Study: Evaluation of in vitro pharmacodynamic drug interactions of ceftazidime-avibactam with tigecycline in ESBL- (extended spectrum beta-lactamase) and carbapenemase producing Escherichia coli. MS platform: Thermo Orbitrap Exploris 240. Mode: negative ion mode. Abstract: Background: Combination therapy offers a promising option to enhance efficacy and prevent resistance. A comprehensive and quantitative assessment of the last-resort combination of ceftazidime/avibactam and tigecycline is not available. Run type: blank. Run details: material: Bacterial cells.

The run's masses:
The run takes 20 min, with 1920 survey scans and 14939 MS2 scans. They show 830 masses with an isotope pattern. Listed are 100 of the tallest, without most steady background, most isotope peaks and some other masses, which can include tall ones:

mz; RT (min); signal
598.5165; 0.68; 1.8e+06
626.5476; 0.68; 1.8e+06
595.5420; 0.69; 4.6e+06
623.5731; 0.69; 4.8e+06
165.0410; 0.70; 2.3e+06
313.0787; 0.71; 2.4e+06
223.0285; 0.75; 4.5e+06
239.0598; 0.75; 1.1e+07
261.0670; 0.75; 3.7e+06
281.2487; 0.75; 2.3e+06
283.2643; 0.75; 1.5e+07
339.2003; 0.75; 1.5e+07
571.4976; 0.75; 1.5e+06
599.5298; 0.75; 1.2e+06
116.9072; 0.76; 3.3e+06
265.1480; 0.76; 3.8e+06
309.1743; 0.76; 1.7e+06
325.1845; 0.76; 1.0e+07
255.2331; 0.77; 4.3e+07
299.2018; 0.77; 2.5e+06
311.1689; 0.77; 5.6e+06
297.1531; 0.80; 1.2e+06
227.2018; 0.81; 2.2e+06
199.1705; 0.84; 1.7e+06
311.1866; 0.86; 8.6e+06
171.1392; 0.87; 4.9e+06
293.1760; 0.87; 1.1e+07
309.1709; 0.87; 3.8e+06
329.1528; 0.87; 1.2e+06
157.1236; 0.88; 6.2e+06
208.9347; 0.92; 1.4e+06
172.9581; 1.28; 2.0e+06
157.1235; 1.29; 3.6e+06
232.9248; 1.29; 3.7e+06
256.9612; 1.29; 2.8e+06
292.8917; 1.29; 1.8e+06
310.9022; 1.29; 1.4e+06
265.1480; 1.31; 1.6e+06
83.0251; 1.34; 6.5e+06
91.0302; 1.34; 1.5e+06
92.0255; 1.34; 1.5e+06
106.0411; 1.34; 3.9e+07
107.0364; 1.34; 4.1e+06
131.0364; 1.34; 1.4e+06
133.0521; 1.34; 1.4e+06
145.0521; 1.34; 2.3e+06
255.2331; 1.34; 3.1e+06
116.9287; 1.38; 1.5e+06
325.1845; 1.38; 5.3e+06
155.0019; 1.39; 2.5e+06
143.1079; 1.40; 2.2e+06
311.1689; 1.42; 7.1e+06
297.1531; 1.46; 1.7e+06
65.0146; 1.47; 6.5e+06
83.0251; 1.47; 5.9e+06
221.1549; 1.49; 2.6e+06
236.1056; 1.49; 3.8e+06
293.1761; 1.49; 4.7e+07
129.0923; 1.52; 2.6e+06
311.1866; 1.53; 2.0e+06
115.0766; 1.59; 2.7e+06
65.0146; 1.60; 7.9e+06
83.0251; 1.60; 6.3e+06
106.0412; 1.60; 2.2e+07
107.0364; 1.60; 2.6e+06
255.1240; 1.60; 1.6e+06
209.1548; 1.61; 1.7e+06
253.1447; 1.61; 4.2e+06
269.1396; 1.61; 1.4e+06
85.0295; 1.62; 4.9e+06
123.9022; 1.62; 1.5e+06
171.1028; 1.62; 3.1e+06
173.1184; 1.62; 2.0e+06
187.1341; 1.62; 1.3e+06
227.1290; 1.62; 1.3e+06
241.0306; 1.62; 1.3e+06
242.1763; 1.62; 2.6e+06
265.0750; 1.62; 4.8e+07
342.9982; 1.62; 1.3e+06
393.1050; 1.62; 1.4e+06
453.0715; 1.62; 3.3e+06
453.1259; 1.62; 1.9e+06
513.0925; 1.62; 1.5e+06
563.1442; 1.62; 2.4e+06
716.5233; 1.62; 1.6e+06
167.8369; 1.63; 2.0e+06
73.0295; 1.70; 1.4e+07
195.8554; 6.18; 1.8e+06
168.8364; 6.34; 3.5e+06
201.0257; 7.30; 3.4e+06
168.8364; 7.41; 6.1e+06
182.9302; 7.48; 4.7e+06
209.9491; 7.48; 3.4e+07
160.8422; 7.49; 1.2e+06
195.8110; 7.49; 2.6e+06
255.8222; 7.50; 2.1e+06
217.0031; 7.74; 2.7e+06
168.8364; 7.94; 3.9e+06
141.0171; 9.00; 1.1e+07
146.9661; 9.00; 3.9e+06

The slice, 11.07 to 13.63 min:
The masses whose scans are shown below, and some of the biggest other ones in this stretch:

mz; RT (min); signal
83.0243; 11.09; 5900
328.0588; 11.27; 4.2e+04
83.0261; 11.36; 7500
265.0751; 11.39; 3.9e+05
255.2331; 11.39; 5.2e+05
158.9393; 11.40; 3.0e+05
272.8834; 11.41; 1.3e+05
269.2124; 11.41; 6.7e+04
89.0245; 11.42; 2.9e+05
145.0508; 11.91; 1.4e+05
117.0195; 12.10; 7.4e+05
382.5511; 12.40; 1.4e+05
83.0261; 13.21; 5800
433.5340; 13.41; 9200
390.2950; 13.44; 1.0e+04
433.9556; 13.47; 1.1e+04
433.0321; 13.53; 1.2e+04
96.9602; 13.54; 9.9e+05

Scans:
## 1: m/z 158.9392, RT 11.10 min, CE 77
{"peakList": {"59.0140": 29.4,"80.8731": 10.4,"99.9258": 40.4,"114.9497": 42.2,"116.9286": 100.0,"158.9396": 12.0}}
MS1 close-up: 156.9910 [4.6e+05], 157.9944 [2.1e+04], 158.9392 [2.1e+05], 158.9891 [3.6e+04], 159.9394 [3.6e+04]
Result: Reads as inorganic or metal-containing ion.

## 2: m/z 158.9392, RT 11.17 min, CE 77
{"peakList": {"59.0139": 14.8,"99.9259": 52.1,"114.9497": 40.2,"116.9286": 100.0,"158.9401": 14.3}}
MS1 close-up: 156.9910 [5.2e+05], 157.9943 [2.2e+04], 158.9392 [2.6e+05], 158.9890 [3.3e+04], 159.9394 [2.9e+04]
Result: Reads as inorganic or metal-containing ion.

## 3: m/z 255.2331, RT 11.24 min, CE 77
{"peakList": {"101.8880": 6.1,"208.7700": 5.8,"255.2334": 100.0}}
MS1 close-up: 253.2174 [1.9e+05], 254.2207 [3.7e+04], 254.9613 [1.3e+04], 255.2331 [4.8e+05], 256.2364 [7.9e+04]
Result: Ion formula C16H31O2-; adduct and structure open. This scan alone may not settle the call.

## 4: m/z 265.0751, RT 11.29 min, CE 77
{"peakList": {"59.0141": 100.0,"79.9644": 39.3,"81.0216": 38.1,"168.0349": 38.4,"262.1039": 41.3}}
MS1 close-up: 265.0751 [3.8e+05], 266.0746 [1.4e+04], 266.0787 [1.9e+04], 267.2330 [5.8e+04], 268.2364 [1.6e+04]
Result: Ion formula probably C10H17O6S-. This scan alone may not settle the call. Much of the strong signal is not assigned to this ion.

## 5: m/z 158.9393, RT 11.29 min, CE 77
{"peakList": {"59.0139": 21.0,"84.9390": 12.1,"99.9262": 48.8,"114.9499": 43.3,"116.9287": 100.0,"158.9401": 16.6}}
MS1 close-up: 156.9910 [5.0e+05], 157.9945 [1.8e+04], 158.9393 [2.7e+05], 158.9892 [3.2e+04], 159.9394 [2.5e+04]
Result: Reads as inorganic or metal-containing ion.

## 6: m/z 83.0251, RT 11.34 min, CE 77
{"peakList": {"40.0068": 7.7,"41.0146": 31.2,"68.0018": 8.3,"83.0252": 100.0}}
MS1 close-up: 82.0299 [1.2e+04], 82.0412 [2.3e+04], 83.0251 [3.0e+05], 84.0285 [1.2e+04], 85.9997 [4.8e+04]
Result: C3H3N2O-; most likely C3H4N2O as [M-H]-. No structure assigned.
Peak formulas, by exact mass:
- 68.0018 = C2N2O-•
- 83.0252 = C3H3N2O- (precursor)
Candidates for C3H4N2O [M-H]-, with the chance of each:
- 0.43 N-cyanoacetamide, CC(=O)NC#N
- 0.57 not listed

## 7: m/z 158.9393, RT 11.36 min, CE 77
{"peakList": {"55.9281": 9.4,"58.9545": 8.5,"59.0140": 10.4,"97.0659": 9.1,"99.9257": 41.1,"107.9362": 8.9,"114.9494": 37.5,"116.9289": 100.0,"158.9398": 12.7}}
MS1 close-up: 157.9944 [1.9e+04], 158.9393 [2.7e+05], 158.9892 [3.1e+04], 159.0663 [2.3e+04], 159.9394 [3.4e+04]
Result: Reads as inorganic or metal-containing ion.

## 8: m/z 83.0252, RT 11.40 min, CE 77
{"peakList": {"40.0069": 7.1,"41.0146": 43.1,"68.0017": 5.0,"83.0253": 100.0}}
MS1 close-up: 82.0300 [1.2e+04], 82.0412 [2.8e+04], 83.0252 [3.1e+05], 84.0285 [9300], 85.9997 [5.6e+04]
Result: C3H3N2O-; most likely C3H4N2O as [M-H]-. No structure assigned.
Peak formulas, by exact mass:
- 68.0017 = C2N2O-•
- 83.0253 = C3H3N2O- (precursor)
Candidates for C3H4N2O [M-H]-, with the chance of each:
- 0.43 N-cyanoacetamide, CC(=O)NC#N
- 0.57 not listed

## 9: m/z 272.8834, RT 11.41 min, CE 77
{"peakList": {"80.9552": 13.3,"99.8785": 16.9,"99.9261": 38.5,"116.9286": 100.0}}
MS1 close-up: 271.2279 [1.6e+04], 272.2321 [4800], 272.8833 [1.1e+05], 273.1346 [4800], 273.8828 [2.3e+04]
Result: Reads as inorganic or metal-containing ion.

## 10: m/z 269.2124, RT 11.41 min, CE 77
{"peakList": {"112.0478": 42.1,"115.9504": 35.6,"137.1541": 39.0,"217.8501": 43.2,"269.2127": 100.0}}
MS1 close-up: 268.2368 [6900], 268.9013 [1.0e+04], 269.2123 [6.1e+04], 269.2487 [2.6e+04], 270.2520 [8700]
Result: Ion formula C16H29O3-; adduct and structure open. Possibly formed in the source. Much of the strong signal is not assigned to this ion.

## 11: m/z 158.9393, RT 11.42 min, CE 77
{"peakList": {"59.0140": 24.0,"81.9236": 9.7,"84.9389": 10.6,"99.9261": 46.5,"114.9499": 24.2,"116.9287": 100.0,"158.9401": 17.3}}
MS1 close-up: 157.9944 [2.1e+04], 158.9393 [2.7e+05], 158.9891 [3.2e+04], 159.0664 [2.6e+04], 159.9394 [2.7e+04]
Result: Reads as inorganic or metal-containing ion.

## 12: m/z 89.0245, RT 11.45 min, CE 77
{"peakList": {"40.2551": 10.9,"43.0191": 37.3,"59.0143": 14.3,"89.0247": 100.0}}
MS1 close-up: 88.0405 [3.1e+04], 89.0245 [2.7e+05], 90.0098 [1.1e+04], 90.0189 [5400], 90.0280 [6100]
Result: Ion formula C3H5O3-; adduct and structure open.
Peak formulas, by exact mass:
- 43.0191 = C2H3O- (loss of CH2O2)
- 59.0143 = C2H3O2- (loss of CH2O)
- 89.0247 = C3H5O3- (precursor)

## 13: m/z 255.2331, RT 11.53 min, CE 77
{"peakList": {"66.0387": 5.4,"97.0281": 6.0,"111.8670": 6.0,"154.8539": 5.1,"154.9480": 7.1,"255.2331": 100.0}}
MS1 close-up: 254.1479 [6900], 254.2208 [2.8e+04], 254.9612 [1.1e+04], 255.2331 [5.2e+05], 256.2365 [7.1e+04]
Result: Ion formula C16H31O2-; adduct and structure open. This scan alone may not settle the call.

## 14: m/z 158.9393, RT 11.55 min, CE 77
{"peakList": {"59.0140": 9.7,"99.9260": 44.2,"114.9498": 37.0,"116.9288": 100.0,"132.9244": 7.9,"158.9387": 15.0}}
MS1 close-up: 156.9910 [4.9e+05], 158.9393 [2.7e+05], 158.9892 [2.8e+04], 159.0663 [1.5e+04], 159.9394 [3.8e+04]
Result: Reads as metal adduct ion.

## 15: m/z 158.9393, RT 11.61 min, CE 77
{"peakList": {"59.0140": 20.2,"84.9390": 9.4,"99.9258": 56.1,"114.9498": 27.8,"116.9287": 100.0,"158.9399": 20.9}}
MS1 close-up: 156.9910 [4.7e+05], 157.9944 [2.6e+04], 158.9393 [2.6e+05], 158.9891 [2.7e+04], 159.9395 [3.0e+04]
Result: Reads as inorganic or metal-containing ion.

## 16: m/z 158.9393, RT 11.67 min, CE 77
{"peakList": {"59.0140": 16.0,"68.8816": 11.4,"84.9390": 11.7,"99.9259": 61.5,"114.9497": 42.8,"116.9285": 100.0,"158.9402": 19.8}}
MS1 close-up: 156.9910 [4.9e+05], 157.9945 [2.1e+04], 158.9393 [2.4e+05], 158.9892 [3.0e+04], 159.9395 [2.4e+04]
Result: Reads as inorganic or metal-containing ion.

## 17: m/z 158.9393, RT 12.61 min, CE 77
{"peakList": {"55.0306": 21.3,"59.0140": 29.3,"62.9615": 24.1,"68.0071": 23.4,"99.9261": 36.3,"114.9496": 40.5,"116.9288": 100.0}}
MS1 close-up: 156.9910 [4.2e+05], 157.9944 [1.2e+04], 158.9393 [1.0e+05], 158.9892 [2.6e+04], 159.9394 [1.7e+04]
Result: Reads as inorganic or metal-containing ion.

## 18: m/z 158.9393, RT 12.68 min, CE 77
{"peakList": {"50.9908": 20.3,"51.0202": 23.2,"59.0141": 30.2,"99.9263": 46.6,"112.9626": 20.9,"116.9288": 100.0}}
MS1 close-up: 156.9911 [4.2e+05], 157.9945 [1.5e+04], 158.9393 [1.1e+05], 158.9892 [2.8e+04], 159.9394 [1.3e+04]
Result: Reads as inorganic or metal-containing ion. This scan alone may not settle the call.

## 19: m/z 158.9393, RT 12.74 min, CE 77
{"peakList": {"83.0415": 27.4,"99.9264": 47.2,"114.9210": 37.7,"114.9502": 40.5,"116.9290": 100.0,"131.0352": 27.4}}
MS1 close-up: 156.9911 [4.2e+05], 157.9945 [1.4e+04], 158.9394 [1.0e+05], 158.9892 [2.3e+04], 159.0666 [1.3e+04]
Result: Reads as inorganic or metal-containing ion.

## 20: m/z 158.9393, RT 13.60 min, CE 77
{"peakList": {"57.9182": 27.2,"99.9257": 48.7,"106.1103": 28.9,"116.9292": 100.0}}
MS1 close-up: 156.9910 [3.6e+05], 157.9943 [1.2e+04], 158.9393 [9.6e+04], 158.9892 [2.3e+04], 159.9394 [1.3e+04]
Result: Reads as inorganic or metal-containing ion.

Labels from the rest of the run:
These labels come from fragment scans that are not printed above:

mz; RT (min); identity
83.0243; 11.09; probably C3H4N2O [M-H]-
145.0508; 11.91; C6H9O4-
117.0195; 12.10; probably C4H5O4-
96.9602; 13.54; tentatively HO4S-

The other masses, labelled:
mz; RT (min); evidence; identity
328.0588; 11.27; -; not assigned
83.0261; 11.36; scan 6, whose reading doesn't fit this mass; not assigned
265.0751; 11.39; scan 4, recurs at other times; tentatively C10H17O6S- (the spectrum may be mixed) (perhaps background, or a peak's tail)
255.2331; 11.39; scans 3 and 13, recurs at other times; probably C16H31O2- (perhaps background, or a peak's tail)
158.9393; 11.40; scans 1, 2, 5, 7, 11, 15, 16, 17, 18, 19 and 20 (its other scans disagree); probably an inorganic or metal-containing ion
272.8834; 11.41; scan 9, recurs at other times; probably an inorganic or metal-containing ion (perhaps background, or a peak's tail)
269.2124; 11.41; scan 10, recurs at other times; probably C16H29O3- (the spectrum may be mixed) (perhaps background, or a peak's tail)
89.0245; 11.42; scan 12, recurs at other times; C3H5O3- (perhaps background, or a peak's tail)
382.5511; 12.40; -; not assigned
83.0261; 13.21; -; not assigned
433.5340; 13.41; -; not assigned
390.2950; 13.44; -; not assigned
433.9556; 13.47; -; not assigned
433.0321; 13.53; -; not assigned